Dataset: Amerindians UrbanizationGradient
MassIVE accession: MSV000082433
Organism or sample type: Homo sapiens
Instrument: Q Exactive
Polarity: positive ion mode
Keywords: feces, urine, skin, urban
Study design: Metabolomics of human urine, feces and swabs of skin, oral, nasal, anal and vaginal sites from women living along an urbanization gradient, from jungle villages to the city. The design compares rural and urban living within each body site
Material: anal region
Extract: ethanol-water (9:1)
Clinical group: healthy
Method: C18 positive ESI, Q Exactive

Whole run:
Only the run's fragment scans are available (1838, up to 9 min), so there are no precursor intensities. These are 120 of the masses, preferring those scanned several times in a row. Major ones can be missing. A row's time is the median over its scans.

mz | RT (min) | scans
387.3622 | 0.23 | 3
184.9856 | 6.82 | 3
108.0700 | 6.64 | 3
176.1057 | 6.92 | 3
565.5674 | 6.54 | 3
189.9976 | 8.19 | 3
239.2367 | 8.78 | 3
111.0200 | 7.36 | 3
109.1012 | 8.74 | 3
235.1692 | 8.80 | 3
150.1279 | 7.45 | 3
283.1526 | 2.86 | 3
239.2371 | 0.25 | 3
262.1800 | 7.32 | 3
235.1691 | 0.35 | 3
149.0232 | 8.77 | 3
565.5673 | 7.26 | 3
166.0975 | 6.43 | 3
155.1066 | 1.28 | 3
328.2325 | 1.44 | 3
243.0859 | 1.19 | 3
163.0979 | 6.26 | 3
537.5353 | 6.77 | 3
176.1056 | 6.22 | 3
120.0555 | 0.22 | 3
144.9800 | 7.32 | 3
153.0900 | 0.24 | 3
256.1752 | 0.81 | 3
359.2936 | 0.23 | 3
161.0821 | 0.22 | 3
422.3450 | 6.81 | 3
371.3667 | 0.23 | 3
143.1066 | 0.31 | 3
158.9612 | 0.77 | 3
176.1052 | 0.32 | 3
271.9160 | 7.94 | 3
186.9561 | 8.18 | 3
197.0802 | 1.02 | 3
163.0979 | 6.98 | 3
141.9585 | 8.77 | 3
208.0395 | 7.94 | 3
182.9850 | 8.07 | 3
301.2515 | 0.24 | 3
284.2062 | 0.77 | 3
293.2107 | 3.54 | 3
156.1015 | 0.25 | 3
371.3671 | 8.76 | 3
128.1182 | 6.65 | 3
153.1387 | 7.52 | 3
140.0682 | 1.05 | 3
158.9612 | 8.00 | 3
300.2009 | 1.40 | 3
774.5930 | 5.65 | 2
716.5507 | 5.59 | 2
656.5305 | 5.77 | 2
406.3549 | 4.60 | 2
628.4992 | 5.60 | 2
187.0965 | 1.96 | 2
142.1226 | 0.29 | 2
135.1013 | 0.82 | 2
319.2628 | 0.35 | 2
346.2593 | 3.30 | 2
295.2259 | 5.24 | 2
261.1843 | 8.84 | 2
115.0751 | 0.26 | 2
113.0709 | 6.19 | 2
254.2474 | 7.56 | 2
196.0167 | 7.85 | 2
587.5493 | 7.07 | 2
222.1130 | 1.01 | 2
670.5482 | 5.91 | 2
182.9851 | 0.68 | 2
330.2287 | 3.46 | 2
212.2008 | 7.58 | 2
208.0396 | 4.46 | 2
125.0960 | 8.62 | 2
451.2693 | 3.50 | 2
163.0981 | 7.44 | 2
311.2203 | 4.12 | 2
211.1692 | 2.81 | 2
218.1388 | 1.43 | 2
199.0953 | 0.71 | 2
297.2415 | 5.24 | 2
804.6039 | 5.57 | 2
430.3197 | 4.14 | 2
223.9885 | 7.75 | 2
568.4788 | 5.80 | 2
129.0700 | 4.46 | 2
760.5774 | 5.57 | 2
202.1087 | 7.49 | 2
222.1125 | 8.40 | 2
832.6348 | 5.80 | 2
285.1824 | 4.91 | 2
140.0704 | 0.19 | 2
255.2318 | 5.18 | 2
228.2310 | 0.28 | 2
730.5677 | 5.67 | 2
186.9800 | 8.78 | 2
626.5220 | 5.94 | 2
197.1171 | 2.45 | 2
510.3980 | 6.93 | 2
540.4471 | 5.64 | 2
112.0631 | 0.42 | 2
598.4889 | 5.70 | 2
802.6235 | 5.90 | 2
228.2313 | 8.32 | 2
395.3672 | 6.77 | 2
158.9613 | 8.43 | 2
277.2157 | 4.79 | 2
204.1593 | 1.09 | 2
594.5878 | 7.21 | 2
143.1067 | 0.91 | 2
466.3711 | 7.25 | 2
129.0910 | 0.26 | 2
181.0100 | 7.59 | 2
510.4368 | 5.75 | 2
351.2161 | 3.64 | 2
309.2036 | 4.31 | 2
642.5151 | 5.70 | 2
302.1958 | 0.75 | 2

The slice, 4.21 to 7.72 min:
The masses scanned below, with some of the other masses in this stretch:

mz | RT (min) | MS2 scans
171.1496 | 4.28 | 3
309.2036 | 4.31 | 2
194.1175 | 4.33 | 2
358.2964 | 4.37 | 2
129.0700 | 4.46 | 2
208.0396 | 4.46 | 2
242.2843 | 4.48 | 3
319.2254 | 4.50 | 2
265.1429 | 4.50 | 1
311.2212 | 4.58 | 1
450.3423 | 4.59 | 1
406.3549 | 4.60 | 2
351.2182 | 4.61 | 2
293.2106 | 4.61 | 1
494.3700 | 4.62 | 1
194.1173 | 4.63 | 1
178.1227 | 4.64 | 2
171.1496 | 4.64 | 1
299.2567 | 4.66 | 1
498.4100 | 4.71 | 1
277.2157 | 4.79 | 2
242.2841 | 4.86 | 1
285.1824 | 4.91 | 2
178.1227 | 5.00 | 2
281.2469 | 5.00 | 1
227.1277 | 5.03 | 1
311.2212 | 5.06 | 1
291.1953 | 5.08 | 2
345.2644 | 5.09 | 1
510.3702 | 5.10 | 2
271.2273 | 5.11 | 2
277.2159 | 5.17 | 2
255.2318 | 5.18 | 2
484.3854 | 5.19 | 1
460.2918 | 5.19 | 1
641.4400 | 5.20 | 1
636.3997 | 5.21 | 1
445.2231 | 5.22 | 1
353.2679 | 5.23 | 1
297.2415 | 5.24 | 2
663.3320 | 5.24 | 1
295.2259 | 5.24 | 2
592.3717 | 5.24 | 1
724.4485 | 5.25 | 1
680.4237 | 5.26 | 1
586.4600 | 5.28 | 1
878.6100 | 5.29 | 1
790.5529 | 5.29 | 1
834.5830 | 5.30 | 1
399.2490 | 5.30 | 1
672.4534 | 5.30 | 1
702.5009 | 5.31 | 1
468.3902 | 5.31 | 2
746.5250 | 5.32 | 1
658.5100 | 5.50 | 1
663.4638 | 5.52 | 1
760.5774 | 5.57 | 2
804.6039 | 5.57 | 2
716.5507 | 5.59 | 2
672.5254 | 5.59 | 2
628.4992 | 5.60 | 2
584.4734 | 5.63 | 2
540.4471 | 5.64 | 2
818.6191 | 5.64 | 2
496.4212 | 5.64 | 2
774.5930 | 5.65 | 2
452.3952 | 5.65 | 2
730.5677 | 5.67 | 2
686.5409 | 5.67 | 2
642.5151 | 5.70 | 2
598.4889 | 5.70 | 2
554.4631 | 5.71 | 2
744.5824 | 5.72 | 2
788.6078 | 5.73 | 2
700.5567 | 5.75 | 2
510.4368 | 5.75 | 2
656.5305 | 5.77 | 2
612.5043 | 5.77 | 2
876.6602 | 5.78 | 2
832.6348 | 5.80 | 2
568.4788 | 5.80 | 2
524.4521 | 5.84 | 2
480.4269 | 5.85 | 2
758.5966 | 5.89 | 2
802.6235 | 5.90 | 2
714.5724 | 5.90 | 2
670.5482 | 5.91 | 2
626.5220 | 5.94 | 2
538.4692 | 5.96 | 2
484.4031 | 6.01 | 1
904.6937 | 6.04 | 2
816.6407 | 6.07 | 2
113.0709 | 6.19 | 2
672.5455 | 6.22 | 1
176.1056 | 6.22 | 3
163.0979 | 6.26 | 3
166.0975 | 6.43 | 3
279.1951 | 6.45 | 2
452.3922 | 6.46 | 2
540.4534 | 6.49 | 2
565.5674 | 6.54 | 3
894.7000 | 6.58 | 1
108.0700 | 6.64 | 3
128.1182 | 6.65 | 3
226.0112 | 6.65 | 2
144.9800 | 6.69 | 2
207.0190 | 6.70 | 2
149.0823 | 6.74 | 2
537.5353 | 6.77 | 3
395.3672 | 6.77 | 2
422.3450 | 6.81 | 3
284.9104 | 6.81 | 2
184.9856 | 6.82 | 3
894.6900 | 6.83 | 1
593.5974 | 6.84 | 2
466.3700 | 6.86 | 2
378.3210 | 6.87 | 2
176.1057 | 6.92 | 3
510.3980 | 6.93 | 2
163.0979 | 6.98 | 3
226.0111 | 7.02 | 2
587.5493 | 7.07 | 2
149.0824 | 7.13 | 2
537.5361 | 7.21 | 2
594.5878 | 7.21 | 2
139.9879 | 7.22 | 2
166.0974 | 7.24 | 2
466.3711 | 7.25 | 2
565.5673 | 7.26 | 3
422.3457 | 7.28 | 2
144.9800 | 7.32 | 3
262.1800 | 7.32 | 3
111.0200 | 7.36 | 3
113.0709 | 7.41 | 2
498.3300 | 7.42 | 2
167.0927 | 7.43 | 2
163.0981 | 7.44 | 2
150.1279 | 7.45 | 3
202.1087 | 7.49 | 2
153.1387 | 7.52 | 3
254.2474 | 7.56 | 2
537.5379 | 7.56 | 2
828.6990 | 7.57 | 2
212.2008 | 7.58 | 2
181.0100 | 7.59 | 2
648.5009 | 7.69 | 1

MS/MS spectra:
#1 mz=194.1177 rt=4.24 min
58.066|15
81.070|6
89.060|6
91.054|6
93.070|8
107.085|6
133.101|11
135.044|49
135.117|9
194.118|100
The ion is C11H16NO2+.
Peak assignments: 58.066 C3H8N+ | 81.070 C6H9+ | 91.054 C7H7+ | 93.070 C7H9+ | 107.085 C8H11+ (loss of C3H5NO2) | 133.101 C10H13+ (loss of CH3NO2) | 135.044 C8H7O2+ (loss of C3H9N) | 135.117 C10H15+ (loss of CHNO2) | 194.118 C11H16NO2+ precursor

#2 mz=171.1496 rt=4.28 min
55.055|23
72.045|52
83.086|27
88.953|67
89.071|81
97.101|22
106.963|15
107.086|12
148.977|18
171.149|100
The ion is C9H19N2O+.
Chance of each structure for C9H18N2O [M+H]+: 3-Cyclohexyl-1,1-dimethylurea, CN(C)C(=O)NC1CCCCC1 0.36 | none of these 0.64
Peak assignments: 55.055 C4H7+ | 72.045 C3H6NO+ (loss of C6H13N) | 83.086 C6H11+ (loss of C3H8N2O) | 89.071 C3H9N2O+ (loss of C6H10) | 97.101 C7H13+ (loss of C2H6N2O) | 107.086 C8H11+ | 171.149 C9H19N2O+ precursor

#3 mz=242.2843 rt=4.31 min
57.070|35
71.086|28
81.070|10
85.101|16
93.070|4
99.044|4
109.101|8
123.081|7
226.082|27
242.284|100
The ion is C16H36N+.
Peak assignments: 57.070 C4H9+ | 71.086 C5H11+ | 85.101 C6H13+ | 242.284 C16H36N+ precursor

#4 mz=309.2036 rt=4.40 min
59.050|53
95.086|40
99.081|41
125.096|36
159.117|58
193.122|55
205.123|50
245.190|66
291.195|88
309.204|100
The ion is C18H29O4+.
Peak assignments: 59.050 C3H7O+ | 95.086 C7H11+ | 99.081 C6H11O+ | 125.096 C8H13O+ | 159.117 C12H15+ | 193.122 C12H17O2+ | 205.123 C13H17O2+ | 245.190 C17H25O+ (loss of CH2O2 + H2O) | 291.195 C18H27O3+ (loss of H2O) | 309.204 C18H29O4+ precursor

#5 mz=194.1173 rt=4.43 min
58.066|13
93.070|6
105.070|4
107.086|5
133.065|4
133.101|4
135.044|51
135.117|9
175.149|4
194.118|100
The ion is C11H16NO2+.
Peak assignments: 58.066 C3H8N+ | 93.070 C7H9+ | 105.070 C8H9+ (loss of C3H7NO2) | 107.086 C8H11+ (loss of C3H5NO2) | 133.065 C9H9O+ (loss of C2H7NO) | 133.101 C10H13+ (loss of CH3NO2) | 135.044 C8H7O2+ (loss of C3H9N) | 135.117 C10H15+ (loss of CHNO2) | 194.118 C11H16NO2+ precursor

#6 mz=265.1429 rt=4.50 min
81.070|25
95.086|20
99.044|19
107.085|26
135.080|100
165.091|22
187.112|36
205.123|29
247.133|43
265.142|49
The ion is C15H21O4+.
Peak assignments: 81.070 C6H9+ | 95.086 C7H11+ | 99.044 C5H7O2+ | 107.085 C8H11+ | 135.080 C9H11O+ | 165.091 C10H13O2+ | 187.112 C13H15O+ (loss of C2H6O3) | 205.123 C13H17O2+ (loss of C2H4O2) | 247.133 C15H19O3+ (loss of H2O) | 265.142 C15H21O4+ precursor

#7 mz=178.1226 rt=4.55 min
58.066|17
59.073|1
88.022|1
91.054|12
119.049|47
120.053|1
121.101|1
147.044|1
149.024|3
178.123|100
The ion is C11H16NO+.
Chance of each structure for C11H16NO [M]+: (3-formylphenyl)methyl-trimethylazanium, C[N+](C)(C)Cc1cccc(C=O)c1 0.31 | (2-formylphenyl)methyl-trimethylazanium, C[N+](C)(C)Cc1ccccc1C=O 0.27 | trimethyl(phenacyl)azanium, C[N+](C)(C)CC(=O)c1ccccc1 0.16 | (4-formylphenyl)methyl-trimethylazanium, C[N+](C)(C)Cc1ccc(C=O)cc1 0.04 | none of these 0.22
Peak assignments: 58.066 C3H8N+ | 91.054 C7H7+ (loss of C4H9NO) | 119.049 C8H7O+ (loss of C3H9N) | 178.123 C11H16NO+ precursor

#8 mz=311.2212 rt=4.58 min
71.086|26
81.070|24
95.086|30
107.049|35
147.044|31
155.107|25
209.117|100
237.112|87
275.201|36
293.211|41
The ion is C18H31O4+.
Peak assignments: 71.086 C5H11+ | 81.070 C6H9+ | 95.086 C7H11+ | 107.049 C7H7O+ | 147.044 C9H7O2+ | 155.107 C9H15O2+ | 209.117 C12H17O3+ | 275.201 C18H27O2+ (loss of 2 H2O) | 293.211 C18H29O3+ (loss of H2O)

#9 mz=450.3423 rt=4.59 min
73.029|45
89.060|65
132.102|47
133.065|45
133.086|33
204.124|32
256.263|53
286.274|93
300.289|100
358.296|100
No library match. Ranked ion formulas (unconfirmed): C23H48NO7+, score 0.68. Assuming C23H48NO7+: peaks explained: 358.296 C20H40NO4+, 300.289 C18H38NO2+, 286.274 C17H36NO2+, 256.263 C16H34NO+, 204.124 C9H18NO4+, 133.086 C6H13O3+, 133.065 C9H9O+, 89.060 C4H9O2+, 73.029 C3H5O2+.

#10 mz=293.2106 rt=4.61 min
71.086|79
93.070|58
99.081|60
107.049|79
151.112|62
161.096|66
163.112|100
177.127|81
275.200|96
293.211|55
The ion is C18H29O3+.
Peak assignments: 71.086 C5H11+ | 93.070 C7H9+ | 99.081 C6H11O+ | 107.049 C7H7O+ | 151.112 C10H15O+ | 161.096 C11H13O+ | 163.112 C11H15O+ | 177.127 C12H17O+ | 275.200 C18H27O2+ (loss of H2O) | 293.211 C18H29O3+ precursor

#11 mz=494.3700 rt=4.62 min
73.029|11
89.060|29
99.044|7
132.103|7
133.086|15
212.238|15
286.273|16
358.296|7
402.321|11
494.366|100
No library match. Ranked ion formulas (unconfirmed): C25H52NO8+, score 0.23. Small ions: 133.086 C6H13O3+, 132.103 C6H14NO2+, 99.044 C5H7O2+, 89.060 C4H9O2+, 73.029 C3H5O2+. Commonly read as 133.086 (polyethylene glycol unit), 89.060 (polyethylene glycol unit), though other structures fit.

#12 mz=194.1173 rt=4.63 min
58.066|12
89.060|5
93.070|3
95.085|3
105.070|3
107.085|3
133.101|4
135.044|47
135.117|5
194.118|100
The ion is C11H16NO2+.
Peak assignments: 58.066 C3H8N+ | 93.070 C7H9+ | 95.085 C7H11+ (loss of C4H5NO2) | 105.070 C8H9+ (loss of C3H7NO2) | 107.085 C8H11+ (loss of C3H5NO2) | 133.101 C10H13+ (loss of CH3NO2) | 135.044 C8H7O2+ (loss of C3H9N) | 135.117 C10H15+ (loss of CHNO2) | 194.118 C11H16NO2+ precursor

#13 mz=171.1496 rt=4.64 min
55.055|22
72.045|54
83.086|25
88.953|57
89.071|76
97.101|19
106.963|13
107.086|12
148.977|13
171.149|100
The ion is C9H19N2O+.
Chance of each structure for C9H18N2O [M+H]+: 3-Cyclohexyl-1,1-dimethylurea, CN(C)C(=O)NC1CCCCC1 0.36 | none of these 0.64
Peak assignments: 55.055 C4H7+ | 72.045 C3H6NO+ (loss of C6H13N) | 83.086 C6H11+ (loss of C3H8N2O) | 89.071 C3H9N2O+ (loss of C6H10) | 97.101 C7H13+ (loss of C2H6N2O) | 107.086 C8H11+ | 171.149 C9H19N2O+ precursor

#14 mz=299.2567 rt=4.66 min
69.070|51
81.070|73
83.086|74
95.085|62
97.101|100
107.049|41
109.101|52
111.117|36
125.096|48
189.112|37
The ion is C18H35O3+.
Peak assignments: 69.070 C5H9+ | 81.070 C6H9+ | 83.086 C6H11+ | 95.085 C7H11+ | 97.101 C7H13+ | 107.049 C7H7O+ | 109.101 C8H13+ | 111.117 C8H15+ | 125.096 C8H13O+

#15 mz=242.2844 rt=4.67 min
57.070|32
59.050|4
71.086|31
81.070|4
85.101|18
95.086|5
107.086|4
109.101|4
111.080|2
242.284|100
The ion is C16H36N+.
Peak assignments: 57.070 C4H9+ | 71.086 C5H11+ | 85.101 C6H13+ | 242.284 C16H36N+ precursor

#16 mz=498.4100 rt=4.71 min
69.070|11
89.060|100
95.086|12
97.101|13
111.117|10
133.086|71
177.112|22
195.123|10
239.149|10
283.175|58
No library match. No formula scored well. Small ions: 133.086 C6H13O3+, 111.117 C8H15+, 97.101 C7H13+, 95.086 C7H11+, 89.060 C4H9O2+, 69.070 C5H9+. Commonly read as 133.086 (polyethylene glycol unit), 89.060 (polyethylene glycol unit), though other structures fit.

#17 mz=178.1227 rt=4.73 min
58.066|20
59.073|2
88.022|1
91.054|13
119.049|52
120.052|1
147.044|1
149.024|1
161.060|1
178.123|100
The ion is C11H16NO+.
Chance of each structure for C11H16NO [M]+: (3-formylphenyl)methyl-trimethylazanium, C[N+](C)(C)Cc1cccc(C=O)c1 0.31 | (2-formylphenyl)methyl-trimethylazanium, C[N+](C)(C)Cc1ccccc1C=O 0.27 | trimethyl(phenacyl)azanium, C[N+](C)(C)CC(=O)c1ccccc1 0.16 | (4-formylphenyl)methyl-trimethylazanium, C[N+](C)(C)Cc1ccc(C=O)cc1 0.04 | none of these 0.22
Peak assignments: 58.066 C3H8N+ | 91.054 C7H7+ (loss of C4H9NO) | 119.049 C8H7O+ (loss of C3H9N) | 178.123 C11H16NO+ precursor

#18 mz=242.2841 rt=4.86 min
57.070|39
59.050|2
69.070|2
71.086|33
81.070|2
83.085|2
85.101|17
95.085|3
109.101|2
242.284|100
The ion is C16H36N+. Likely class: Organonitrogen compounds.
Peak assignments: 57.070 C4H9+ | 69.070 C5H9+ | 71.086 C5H11+ | 83.085 C6H11+ | 85.101 C6H13+ | 242.284 C16H36N+ precursor

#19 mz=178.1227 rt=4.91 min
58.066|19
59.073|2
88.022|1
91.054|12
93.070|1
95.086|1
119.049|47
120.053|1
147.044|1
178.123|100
The ion is C11H16NO+.
Chance of each structure for C11H16NO [M]+: (3-formylphenyl)methyl-trimethylazanium, C[N+](C)(C)Cc1cccc(C=O)c1 0.31 | (2-formylphenyl)methyl-trimethylazanium, C[N+](C)(C)Cc1ccccc1C=O 0.27 | trimethyl(phenacyl)azanium, C[N+](C)(C)CC(=O)c1ccccc1 0.16 | (4-formylphenyl)methyl-trimethylazanium, C[N+](C)(C)Cc1ccc(C=O)cc1 0.04 | none of these 0.22
Peak assignments: 58.066 C3H8N+ | 91.054 C7H7+ (loss of C4H9NO) | 119.049 C8H7O+ (loss of C3H9N) | 178.123 C11H16NO+ precursor

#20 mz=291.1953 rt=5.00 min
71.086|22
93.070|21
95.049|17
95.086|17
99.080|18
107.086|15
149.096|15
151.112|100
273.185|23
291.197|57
The ion is C18H27O3+.
Peak assignments: 71.086 C5H11+ | 93.070 C7H9+ | 95.049 C6H7O+ | 95.086 C7H11+ | 99.080 C6H11O+ | 107.086 C8H11+ | 149.096 C10H13O+ | 151.112 C10H15O+ | 273.185 C18H25O2+ (loss of H2O) | 291.197 C18H27O3+ precursor

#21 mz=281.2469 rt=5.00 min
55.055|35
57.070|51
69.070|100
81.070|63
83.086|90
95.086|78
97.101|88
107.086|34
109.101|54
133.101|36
The ion is C18H33O2+. Likely class: Fatty Acyls.
Peak assignments: 55.055 C4H7+ | 57.070 C4H9+ | 69.070 C5H9+ | 81.070 C6H9+ | 83.086 C6H11+ | 95.086 C7H11+ | 97.101 C7H13+ | 107.086 C8H11+ | 109.101 C8H13+ | 133.101 C10H13+

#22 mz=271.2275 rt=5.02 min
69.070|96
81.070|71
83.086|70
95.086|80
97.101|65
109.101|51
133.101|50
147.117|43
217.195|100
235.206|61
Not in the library, but it fragments like 16-hydroxypalmitic acid (O=C(O)CCCCCCCCCCCCCCCO) offset by -2.0157 = -H2. 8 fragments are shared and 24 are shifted. Ion C16H31O3+, neutral C16H30O3. Likely change: two fewer hydrogens (one more ring or double bond). The link is tentative.
Peak assignments: 69.070 C5H9+ | 81.070 C6H9+ | 83.086 C6H11+ | 95.086 C7H11+ | 97.101 C7H13+ | 109.101 C8H13+ | 133.101 C10H13+ | 147.117 C11H15+ | 217.195 C16H25+ (loss of 3 H2O) | 235.206 C16H27O+ (loss of 2 H2O)

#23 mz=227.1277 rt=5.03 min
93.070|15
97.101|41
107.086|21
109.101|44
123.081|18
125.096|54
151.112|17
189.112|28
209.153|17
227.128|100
The ion is C12H19O4+. Possibly formed in the source.
Peak assignments: 93.070 C7H9+ | 97.101 C7H13+ | 107.086 C8H11+ | 109.101 C8H13+ | 123.081 C8H11O+ | 125.096 C8H13O+ | 151.112 C10H15O+ (loss of C2H4O3) | 189.112 C9H17O4+ (loss of C3H2) | 227.128 C12H19O4+ precursor

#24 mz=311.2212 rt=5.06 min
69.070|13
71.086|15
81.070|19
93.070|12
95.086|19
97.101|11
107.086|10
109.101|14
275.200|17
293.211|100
The ion is C18H31O4+.
Peak assignments: 69.070 C5H9+ | 71.086 C5H11+ | 81.070 C6H9+ | 93.070 C7H9+ | 95.086 C7H11+ | 97.101 C7H13+ | 107.086 C8H11+ | 109.101 C8H13+ | 275.200 C18H27O2+ (loss of 2 H2O) | 293.211 C18H29O3+ (loss of H2O)

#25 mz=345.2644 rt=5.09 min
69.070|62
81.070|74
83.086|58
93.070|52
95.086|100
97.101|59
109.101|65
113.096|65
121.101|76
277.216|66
Tentatively the lipid FA 18:1;O3 methyl ester (C19H36O5, [M+H]+).
Peak assignments: 69.070 C5H9+ | 81.070 C6H9+ | 83.086 C6H11+ | 93.070 C7H9+ | 95.086 C7H11+ | 97.101 C7H13+ | 109.101 C8H13+ | 113.096 C7H13O+ | 121.101 C9H13+ | 277.216 C18H29O2+

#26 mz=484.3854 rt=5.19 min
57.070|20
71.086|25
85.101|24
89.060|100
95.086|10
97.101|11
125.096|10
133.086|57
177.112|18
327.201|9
[M+NH4]+ of C24H50O8; a weak lead is CCCCCCCCCCOCCOCCOCCOCCOCCOCCOCCO or something close to it.
Peak assignments: 57.070 C4H9+ | 71.086 C5H11+ | 85.101 C6H13+ | 89.060 C4H9O2+ | 95.086 C7H11+ | 97.101 C7H13+ | 125.096 C8H13O+ | 133.086 C6H13O3+ | 177.112 C8H17O4+ | 327.201 C14H31O8+

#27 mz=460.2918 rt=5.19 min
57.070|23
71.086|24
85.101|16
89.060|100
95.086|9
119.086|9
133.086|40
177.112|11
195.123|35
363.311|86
[M+NH4]+ of C20H42O8S; a weak lead is CCCCCCCCCCCCOCCOCCOCCOCCOS(=O)(=O)O or something close to it. Likely class: Organic sulfuric acids and derivatives.
Peak assignments: 57.070 C4H9+ | 71.086 C5H11+ | 85.101 C6H13+ | 89.060 C4H9O2+ | 95.086 C7H11+ | 119.086 C9H11+ | 133.086 C6H13O3+ | 177.112 C8H17O4+ | 195.123 C8H19O5+ | 363.311 C20H43O5+ (loss of H3NO3S)

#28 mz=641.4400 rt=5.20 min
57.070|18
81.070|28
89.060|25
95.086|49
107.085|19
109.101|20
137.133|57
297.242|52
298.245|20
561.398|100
Tentative composition C39H61O7+. This ion alone may not settle the call.
Peak assignments: 57.070 C4H9+ | 81.070 C6H9+ | 95.086 C7H11+ | 107.085 C8H11+ | 109.101 C8H13+ | 137.133 C10H17+ | 297.242 C18H33O3+

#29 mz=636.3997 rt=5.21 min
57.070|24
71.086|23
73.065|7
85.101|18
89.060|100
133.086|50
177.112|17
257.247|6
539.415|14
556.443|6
Ion C28H62NO12S+, likely [M+NH4]+ of C28H58O12S; structure open.
Chance of each structure for C28H58O12S [M+NH4]+: CCCCCCCCCCCCOCCOCCOCCOCCOCCOCCOCCOCCOS(=O)(=O)O 0.50 | none of these 0.50
Peak assignments: 57.070 C4H9+ | 71.086 C5H11+ | 73.065 C4H9O+ | 85.101 C6H13+ | 89.060 C4H9O2+ | 133.086 C6H13O3+ | 177.112 C8H17O4+ | 257.247 C16H33O2+ | 539.415 C28H59O9+ (loss of H3NO3S)

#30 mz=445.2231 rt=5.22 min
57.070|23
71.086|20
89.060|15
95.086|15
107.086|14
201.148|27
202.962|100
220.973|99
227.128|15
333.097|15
[M+Na]+ of C20H38O7S, probably Docusate, CCCCC(CC)COC(=O)CC(C(=O)OCC(CC)CCCC)S(=O)(=O)O. A better scan would help confirm this.
Chance of each structure for C20H38O7S [M+Na]+: Docusate, CCCCC(CC)COC(=O)CC(C(=O)OCC(CC)CCCC)S(=O)(=O)O 0.80 | none of these 0.20
Peak assignments: 57.070 C4H9+ | 71.086 C5H11+ | 89.060 C4H9O2+ | 95.086 C7H11+ | 107.086 C8H11+ | 201.148 C11H21O3+ | 202.962 C4H4NaO6S+ | 220.973 C4H6NaO7S+ | 227.128 C12H19O4+ | 333.097 C12H22NaO7S+

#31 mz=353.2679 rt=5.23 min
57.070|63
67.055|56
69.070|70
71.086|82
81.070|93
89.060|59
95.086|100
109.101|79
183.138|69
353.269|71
Ion C21H37O4+, likely [M+H]+ of C21H36O4; structure open.
Peak assignments: 57.070 C4H9+ | 67.055 C5H7+ | 69.070 C5H9+ | 71.086 C5H11+ | 81.070 C6H9+ | 95.086 C7H11+ | 109.101 C8H13+ | 183.138 C11H19O2+ | 353.269 C21H37O4+ precursor

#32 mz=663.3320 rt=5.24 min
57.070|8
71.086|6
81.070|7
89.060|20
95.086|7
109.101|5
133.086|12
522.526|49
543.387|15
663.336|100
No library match. No formula scored well. Small ions: 109.101 C8H13+, 95.086 C7H11+, 89.060 C4H9O2+, 81.070 C6H9+, 71.086 C5H11+, 57.070 C4H9+. Commonly read as 89.060 (polyethylene glycol unit), though other structures fit.

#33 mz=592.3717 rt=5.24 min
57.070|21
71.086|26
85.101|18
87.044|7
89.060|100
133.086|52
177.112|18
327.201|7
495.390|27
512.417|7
[M+NH4]+ of C26H54O11S; a weak lead is CCCCCCCCCCCCOCCOCCOCCOCCOCCOCCOCCOS(=O)(=O)O or something close to it.
Peak assignments: 57.070 C4H9+ | 71.086 C5H11+ | 85.101 C6H13+ | 87.044 C4H7O2+ | 89.060 C4H9O2+ | 133.086 C6H13O3+ | 177.112 C8H17O4+ | 327.201 C14H31O8+ | 495.390 C26H55O8+ (loss of H3NO3S)

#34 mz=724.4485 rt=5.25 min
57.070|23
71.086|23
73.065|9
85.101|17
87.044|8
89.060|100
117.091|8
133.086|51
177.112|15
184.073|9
Ion C32H70NO14S+, likely [M+NH4]+ of C32H66O14S; structure open.
Chance of each structure for C32H66O14S [M+NH4]+: CCCCCCCCCCCCOCCOCCOCCOCCOCCOCCOCCOCCOCCOCCOS(=O)(=O)O 0.43 | none of these 0.57
Peak assignments: 57.070 C4H9+ | 71.086 C5H11+ | 73.065 C4H9O+ | 85.101 C6H13+ | 87.044 C4H7O2+ | 89.060 C4H9O2+ | 117.091 C6H13O2+ | 133.086 C6H13O3+ | 177.112 C8H17O4+

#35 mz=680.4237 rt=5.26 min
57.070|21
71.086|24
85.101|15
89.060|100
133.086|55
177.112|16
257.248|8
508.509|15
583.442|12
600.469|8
[M+NH4]+ of C30H62O13S; a weak lead is CCCCCCCCCCCCOCCOCCOCCOCCOCCOCCOCCOCCOCCOS(=O)(=O)O or something close to it.
Peak assignments: 57.070 C4H9+ | 71.086 C5H11+ | 85.101 C6H13+ | 89.060 C4H9O2+ | 133.086 C6H13O3+ | 177.112 C8H17O4+ | 257.248 C16H33O2+ | 583.442 C30H63O10+ (loss of H3NO3S)

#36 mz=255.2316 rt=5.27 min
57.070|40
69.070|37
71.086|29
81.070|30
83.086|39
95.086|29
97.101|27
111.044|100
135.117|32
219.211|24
The ion is C16H31O2+.
Peak assignments: 57.070 C4H9+ | 69.070 C5H9+ | 71.086 C5H11+ | 81.070 C6H9+ | 83.086 C6H11+ | 95.086 C7H11+ | 97.101 C7H13+ | 135.117 C10H15+ | 219.211 C16H27+ (loss of 2 H2O)

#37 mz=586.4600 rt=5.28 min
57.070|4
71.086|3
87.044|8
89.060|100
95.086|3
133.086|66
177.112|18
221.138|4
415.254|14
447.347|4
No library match. No formula scored well. Small ions: 89.060 C4H9O2+, 87.044 C4H7O2+. Commonly read as 89.060 (polyethylene glycol unit), though other structures fit.

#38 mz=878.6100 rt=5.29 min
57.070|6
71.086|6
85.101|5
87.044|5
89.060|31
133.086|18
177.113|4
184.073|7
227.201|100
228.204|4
[M+NH4]+ of C42H84O17; probably CCCCCCCCCCCC(=O)OCCOCCOCCOCCOCCOCCOCCOCCOCCOCCOCCOCCOCCOCCOCCO or a near isomer. Likely class: Fatty Acyls.
Peak assignments: 57.070 C4H9+ | 71.086 C5H11+ | 85.101 C6H13+ | 87.044 C4H7O2+ | 89.060 C4H9O2+ | 133.086 C6H13O3+ | 227.201 C14H27O2+

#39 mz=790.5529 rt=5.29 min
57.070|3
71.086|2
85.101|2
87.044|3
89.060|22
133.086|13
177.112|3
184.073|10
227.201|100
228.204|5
[M+NH4]+ of C38H76O15; a weak lead is CCCCCCCCCCCC(=O)OCCOCCOCCOCCOCCOCCOCCOCCOCCOCCOCCOCCOCCO or something close to it. A better scan would help confirm this.
Peak assignments: 89.060 C4H9O2+ | 133.086 C6H13O3+ | 227.201 C14H27O2+

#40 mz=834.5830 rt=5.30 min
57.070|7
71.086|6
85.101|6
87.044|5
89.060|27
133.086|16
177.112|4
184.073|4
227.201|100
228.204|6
[M+NH4]+ of C40H80O16; probably CCCCCCCCCCCC(=O)OCCOCCOCCOCCOCCOCCOCCOCCOCCOCCOCCOCCOCCOCCO or a near isomer.
Peak assignments: 57.070 C4H9+ | 71.086 C5H11+ | 85.101 C6H13+ | 87.044 C4H7O2+ | 89.060 C4H9O2+ | 133.086 C6H13O3+ | 177.112 C8H17O4+ | 227.201 C14H27O2+

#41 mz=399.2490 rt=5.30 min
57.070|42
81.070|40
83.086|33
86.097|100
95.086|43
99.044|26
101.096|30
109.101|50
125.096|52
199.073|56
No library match. No formula scored well. Small ions: 125.096 C8H13O+, 109.101 C8H13+, 101.096 C6H13O+, 95.086 C7H11+, 86.097 C5H12N+, 83.086 C6H11+, 81.070 C6H9+, 57.070 C4H9+.

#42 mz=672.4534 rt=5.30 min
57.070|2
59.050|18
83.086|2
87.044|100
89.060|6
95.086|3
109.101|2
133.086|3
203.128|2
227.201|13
Tentative composition C32H66NO13+. The call may need more than this one scan.
Peak assignments: 59.050 C3H7O+ | 87.044 C4H7O2+ | 89.060 C4H9O2+ | 227.201 C14H27O2+

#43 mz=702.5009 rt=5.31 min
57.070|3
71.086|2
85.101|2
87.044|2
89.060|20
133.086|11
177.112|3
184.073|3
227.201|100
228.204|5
[M+NH4]+ of C34H68O13; probably CCCCCCCCCCCC(=O)OCCOCCOCCOCCOCCOCCOCCOCCOCCOCCOCCO or a near isomer.
Peak assignments: 89.060 C4H9O2+ | 133.086 C6H13O3+ | 227.201 C14H27O2+

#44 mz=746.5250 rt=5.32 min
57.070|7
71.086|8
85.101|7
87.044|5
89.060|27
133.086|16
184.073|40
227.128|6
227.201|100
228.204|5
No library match. No formula scored well. Small ions: 89.060 C4H9O2+, 85.101 C6H13+, 71.086 C5H11+, 57.070 C4H9+. Commonly read as 89.060 (polyethylene glycol unit), though other structures fit.

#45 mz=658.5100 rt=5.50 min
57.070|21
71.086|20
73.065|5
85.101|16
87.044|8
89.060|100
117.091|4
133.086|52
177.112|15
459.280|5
[M+NH4]+ of C33H68O11; a weak lead is C13-Alcohol-10-ethoxylate, CCCCCCCCCCCCCOCCOCCOCCOCCOCCOCCOCCOCCOCCOCCO or something close to it.
Chance of each structure for C33H68O11 [M+NH4]+: C13-Alcohol-10-ethoxylate, CCCCCCCCCCCCCOCCOCCOCCOCCOCCOCCOCCOCCOCCOCCO 0.38 | CC(C)CCCCCCCCCCOCCOCCOCCOCCOCCOCCOCCOCCOCCOCCO 0.04 | none of these 0.58
Peak assignments: 57.070 C4H9+ | 71.086 C5H11+ | 73.065 C4H9O+ | 85.101 C6H13+ | 87.044 C4H7O2+ | 89.060 C4H9O2+ | 117.091 C6H13O2+ | 133.086 C6H13O3+ | 177.112 C8H17O4+ | 459.280 C20H43O11+

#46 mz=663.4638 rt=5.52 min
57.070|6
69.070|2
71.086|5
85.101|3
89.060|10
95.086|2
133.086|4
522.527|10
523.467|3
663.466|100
Appears at about the same time as scan 45, and the two masses fit one molecule, C33H68O11, as [M+NH4]+ there and [M+Na]+ here. So this ion is probably C33H68NaO11+.
Peak assignments: 57.070 C4H9+ | 69.070 C5H9+ | 71.086 C5H11+ | 85.101 C6H13+ | 89.060 C4H9O2+ | 95.086 C7H11+ | 133.086 C6H13O3+ | 523.467 C31H64NaO4+ | 663.466 C33H68NaO11+ precursor

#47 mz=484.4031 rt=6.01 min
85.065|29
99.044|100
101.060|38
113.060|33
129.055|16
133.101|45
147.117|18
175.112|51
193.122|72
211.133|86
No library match. No formula scored well. Small ions: 147.117 C11H15+, 133.101 C10H13+, 101.060 C5H9O2+, 99.044 C5H7O2+, 85.065 C5H9O+.

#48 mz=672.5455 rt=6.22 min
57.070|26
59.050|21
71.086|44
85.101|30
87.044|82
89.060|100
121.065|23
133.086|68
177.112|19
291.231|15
[M+NH4]+ of C38H70O8; a weak lead is CCCCCCCCCCCCCCCCCCc1ccc(OCCOCCOCCOCCOCCOCCOCCO)cc1 or something close to it.
Chance of each structure for C38H70O8 [M+NH4]+: CCCCCCCCCCCCCCCCCCc1ccc(OCCOCCOCCOCCOCCOCCOCCO)cc1 0.26 | CCCCCCCCCOCCOCCOCCOCCOCCOCCOCCOc1ccc(CCCCCCCCC)cc1 (in silico) 0.05 | none of these 0.69
Peak assignments: 57.070 C4H9+ | 59.050 C3H7O+ | 71.086 C5H11+ | 85.101 C6H13+ | 87.044 C4H7O2+ | 121.065 C8H9O+ | 291.231 C19H31O2+

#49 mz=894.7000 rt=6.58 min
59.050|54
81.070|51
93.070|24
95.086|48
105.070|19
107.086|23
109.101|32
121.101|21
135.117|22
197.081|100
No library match. No formula scored well. Small ions: 135.117 C10H15+, 121.101 C9H13+, 109.101 C8H13+, 107.086 C8H11+, 105.070 C8H9+, 95.086 C7H11+, 93.070 C7H9+, 81.070 C6H9+, 59.050 C3H7O+.

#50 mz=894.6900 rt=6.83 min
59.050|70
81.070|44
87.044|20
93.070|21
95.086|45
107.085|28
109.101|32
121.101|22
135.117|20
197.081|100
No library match. No formula scored well. Small ions: 135.117 C10H15+, 121.101 C9H13+, 109.101 C8H13+, 107.085 C8H11+, 95.086 C7H11+, 93.070 C7H9+, 87.044 C4H7O2+, 81.070 C6H9+, 59.050 C3H7O+.

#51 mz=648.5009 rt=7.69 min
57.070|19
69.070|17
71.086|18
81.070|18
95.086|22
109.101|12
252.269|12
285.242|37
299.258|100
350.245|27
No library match. Ranked ion formulas (unconfirmed): C35H70NO9+, score 0.15; C42H66NO4+, score 0.11. Small ions: 109.101 C8H13+, 95.086 C7H11+, 81.070 C6H9+, 71.086 C5H11+, 69.070 C5H9+, 57.070 C4H9+.

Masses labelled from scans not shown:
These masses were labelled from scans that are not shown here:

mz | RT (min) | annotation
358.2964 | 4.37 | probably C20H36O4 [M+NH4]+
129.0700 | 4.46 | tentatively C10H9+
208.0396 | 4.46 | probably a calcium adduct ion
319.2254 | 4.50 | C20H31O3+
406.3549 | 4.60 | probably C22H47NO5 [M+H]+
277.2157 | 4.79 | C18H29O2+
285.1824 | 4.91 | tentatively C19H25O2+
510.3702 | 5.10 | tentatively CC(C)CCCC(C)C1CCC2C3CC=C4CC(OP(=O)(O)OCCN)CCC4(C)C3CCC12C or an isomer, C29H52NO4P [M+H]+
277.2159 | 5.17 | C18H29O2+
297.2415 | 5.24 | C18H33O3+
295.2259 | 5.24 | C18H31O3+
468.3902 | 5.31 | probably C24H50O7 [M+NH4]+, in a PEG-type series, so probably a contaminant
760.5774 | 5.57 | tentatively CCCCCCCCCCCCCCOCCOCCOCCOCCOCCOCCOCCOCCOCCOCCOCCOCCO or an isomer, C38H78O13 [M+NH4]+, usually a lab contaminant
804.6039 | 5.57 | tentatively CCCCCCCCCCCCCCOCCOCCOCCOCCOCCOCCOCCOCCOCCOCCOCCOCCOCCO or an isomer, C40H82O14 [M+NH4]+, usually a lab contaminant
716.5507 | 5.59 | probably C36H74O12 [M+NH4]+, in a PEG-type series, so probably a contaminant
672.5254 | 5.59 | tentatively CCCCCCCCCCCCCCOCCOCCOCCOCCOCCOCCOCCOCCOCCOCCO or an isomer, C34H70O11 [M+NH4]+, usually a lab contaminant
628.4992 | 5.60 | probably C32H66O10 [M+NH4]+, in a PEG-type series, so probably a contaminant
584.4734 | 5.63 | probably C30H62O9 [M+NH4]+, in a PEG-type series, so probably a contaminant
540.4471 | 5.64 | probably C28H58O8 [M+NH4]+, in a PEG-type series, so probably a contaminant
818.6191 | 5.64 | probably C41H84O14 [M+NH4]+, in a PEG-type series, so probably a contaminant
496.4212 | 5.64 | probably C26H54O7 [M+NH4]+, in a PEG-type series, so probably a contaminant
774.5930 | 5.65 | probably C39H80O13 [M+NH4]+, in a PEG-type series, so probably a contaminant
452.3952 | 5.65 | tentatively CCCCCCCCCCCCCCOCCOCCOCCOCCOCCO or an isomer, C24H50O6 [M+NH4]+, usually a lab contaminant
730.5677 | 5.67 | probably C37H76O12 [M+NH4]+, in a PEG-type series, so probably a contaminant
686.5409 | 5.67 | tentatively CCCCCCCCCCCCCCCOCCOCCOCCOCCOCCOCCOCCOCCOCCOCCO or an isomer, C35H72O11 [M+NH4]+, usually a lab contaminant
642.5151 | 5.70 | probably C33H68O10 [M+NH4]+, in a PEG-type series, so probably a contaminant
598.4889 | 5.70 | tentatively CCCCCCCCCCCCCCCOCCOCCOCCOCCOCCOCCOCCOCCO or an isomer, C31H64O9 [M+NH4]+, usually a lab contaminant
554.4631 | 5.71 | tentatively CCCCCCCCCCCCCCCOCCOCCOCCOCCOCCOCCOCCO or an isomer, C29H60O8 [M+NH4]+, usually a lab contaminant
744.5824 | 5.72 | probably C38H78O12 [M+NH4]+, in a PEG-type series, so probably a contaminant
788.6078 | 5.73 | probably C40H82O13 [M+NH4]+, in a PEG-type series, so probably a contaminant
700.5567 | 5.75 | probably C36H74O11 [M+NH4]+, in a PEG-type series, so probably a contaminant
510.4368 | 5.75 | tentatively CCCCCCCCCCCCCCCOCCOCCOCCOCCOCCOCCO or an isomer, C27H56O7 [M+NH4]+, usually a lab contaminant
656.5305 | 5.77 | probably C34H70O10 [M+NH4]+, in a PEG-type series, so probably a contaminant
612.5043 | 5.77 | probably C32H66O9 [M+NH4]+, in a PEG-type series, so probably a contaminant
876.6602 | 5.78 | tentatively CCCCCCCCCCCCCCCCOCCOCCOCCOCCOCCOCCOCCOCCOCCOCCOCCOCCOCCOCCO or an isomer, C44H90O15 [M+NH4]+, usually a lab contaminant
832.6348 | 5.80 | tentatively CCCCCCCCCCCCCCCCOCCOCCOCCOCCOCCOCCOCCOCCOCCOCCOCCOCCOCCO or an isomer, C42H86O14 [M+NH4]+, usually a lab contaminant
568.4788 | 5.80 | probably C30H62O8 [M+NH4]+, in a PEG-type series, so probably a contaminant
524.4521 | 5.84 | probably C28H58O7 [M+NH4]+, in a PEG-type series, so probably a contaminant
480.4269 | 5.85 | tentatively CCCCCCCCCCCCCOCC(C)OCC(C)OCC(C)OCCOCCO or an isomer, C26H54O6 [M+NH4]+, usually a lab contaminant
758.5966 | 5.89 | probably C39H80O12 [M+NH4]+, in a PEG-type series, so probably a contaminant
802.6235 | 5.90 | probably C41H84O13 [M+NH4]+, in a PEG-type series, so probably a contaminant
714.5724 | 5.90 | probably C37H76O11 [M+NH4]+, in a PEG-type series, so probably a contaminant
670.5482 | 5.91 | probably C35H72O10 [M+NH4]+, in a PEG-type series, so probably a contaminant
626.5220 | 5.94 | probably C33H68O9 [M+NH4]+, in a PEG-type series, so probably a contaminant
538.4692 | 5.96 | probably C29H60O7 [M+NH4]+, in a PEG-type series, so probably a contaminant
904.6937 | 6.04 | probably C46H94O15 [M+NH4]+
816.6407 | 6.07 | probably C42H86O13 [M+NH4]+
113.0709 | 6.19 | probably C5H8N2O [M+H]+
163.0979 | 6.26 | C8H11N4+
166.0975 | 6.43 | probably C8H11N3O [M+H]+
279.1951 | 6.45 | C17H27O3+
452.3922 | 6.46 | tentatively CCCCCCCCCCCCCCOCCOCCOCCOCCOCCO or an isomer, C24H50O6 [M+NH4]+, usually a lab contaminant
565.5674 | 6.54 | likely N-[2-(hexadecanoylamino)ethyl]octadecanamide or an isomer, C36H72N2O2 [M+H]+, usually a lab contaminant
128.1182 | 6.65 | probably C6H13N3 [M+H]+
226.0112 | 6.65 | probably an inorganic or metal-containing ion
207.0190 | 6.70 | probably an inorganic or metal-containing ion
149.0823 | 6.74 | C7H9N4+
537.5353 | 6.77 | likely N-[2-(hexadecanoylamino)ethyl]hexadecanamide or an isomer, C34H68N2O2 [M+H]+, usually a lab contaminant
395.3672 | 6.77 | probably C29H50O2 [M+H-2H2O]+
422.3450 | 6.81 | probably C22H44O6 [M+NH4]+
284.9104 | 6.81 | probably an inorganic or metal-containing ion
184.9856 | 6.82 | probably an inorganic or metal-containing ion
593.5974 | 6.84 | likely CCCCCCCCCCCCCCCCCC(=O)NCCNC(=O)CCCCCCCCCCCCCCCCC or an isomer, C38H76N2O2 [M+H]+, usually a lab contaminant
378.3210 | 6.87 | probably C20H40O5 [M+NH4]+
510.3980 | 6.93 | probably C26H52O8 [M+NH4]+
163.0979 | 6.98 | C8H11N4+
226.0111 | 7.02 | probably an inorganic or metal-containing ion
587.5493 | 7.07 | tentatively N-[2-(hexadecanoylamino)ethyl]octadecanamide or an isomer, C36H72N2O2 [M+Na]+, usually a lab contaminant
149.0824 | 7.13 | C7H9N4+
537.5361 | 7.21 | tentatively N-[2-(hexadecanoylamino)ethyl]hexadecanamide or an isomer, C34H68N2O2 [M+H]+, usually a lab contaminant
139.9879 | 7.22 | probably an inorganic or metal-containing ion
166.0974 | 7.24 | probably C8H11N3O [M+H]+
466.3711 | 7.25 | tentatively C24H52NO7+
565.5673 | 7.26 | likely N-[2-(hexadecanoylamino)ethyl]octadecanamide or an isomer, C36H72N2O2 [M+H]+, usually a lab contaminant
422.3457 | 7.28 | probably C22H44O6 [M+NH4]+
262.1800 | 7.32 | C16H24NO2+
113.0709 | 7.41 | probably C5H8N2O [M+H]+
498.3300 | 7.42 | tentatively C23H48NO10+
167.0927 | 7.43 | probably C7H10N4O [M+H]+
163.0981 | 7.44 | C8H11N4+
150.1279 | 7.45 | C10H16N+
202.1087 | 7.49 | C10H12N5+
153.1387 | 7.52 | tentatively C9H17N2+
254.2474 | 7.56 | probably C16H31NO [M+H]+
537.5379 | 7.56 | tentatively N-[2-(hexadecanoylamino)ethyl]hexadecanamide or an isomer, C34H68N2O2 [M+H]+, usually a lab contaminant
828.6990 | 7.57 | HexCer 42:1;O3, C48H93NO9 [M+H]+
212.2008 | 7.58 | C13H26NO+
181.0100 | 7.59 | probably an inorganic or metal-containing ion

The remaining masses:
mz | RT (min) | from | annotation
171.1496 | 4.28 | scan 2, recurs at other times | C9H19N2O+ (perhaps background, or a peak's tail)
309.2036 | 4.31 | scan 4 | C18H29O4+
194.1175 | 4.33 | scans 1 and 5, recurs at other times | C11H16NO2+ (perhaps background, or a peak's tail)
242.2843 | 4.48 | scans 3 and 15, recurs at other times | C16H36N+ (perhaps background, or a peak's tail)
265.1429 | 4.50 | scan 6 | C15H21O4+
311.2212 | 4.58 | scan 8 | C18H31O4+
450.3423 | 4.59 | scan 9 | unlabelled
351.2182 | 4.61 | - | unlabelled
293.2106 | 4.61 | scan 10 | C18H29O3+
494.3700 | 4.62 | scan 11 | unlabelled
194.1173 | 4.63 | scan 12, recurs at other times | C11H16NO2+ (perhaps background, or a peak's tail)
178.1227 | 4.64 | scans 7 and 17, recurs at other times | C11H16NO+ (perhaps background, or a peak's tail)
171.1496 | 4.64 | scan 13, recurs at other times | C9H19N2O+ (perhaps background, or a peak's tail)
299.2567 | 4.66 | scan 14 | C18H35O3+
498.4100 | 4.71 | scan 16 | unlabelled
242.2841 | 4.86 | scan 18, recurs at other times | C16H36N+ (perhaps background, or a peak's tail)
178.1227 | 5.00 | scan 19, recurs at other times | C11H16NO+ (perhaps background, or a peak's tail)
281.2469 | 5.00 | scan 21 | C18H33O2+
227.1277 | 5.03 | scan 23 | C12H19O4+
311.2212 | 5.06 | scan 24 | C18H31O4+
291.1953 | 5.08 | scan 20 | C18H27O3+
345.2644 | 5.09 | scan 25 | tentatively FA 18:1;O3 methyl ester, C19H36O5 [M+H]+
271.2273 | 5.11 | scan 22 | C16H31O3+
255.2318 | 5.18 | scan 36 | C16H31O2+
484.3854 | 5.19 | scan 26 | tentatively CCCCCCCCCCOCCOCCOCCOCCOCCOCCOCCO or an isomer, C24H50O8 [M+NH4]+, usually a lab contaminant
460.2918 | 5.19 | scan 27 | tentatively CCCCCCCCCCCCOCCOCCOCCOCCOS(=O)(=O)O or an isomer, C20H42O8S [M+NH4]+, usually a lab contaminant
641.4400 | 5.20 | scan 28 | tentatively C39H61O7+
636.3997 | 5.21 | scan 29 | probably C28H58O12S [M+NH4]+
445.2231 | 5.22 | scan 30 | likely Docusate, C20H38O7S [M+Na]+, usually a lab contaminant
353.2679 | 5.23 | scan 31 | probably C21H36O4 [M+H]+
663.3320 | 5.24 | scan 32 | unlabelled
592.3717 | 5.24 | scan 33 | tentatively CCCCCCCCCCCCOCCOCCOCCOCCOCCOCCOCCOS(=O)(=O)O or an isomer, C26H54O11S [M+NH4]+, usually a lab contaminant
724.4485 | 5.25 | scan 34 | probably C32H66O14S [M+NH4]+
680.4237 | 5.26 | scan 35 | tentatively CCCCCCCCCCCCOCCOCCOCCOCCOCCOCCOCCOCCOCCOS(=O)(=O)O or an isomer, C30H62O13S [M+NH4]+, usually a lab contaminant
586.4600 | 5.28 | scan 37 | unlabelled
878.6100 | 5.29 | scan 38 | likely CCCCCCCCCCCC(=O)OCCOCCOCCOCCOCCOCCOCCOCCOCCOCCOCCOCCOCCOCCOCCO or an isomer, C42H84O17 [M+NH4]+, usually a lab contaminant
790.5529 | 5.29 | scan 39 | tentatively CCCCCCCCCCCC(=O)OCCOCCOCCOCCOCCOCCOCCOCCOCCOCCOCCOCCOCCO or an isomer, C38H76O15 [M+NH4]+, usually a lab contaminant
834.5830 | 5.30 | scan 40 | likely CCCCCCCCCCCC(=O)OCCOCCOCCOCCOCCOCCOCCOCCOCCOCCOCCOCCOCCOCCO or an isomer, C40H80O16 [M+NH4]+, usually a lab contaminant
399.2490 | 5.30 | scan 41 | unlabelled
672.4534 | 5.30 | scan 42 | tentatively C32H66NO13+
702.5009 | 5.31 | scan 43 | likely CCCCCCCCCCCC(=O)OCCOCCOCCOCCOCCOCCOCCOCCOCCOCCOCCO or an isomer, C34H68O13 [M+NH4]+, usually a lab contaminant
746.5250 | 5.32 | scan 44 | unlabelled
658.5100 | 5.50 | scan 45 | tentatively C13-Alcohol-10-ethoxylate or an isomer, C33H68O11 [M+NH4]+, usually a lab contaminant
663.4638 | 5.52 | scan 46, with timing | probably [M+Na]+ of the molecule that gives 658.5100 (tentatively C13-Alcohol-10-ethoxylate or an isomer), usually a lab contaminant
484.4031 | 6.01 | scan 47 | unlabelled
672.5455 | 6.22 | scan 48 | tentatively CCCCCCCCCCCCCCCCCCc1ccc(OCCOCCOCCOCCOCCOCCOCCO)cc1 or an isomer, C38H70O8 [M+NH4]+, usually a lab contaminant
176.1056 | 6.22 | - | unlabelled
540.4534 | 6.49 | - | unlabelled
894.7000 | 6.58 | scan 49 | unlabelled
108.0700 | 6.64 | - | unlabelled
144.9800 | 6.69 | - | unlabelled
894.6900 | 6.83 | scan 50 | unlabelled
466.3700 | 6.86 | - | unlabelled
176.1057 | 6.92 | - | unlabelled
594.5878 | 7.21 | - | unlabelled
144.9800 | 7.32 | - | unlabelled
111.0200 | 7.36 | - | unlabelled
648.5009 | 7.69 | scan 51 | unlabelled

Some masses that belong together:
- At 5.50 min, 2 masses probably come from one molecule, tentatively C13-Alcohol-10-ethoxylate or an isomer (C33H68O11), usually a lab contaminant: 658.5100 [M+NH4]+ and 663.4638 [M+Na]+.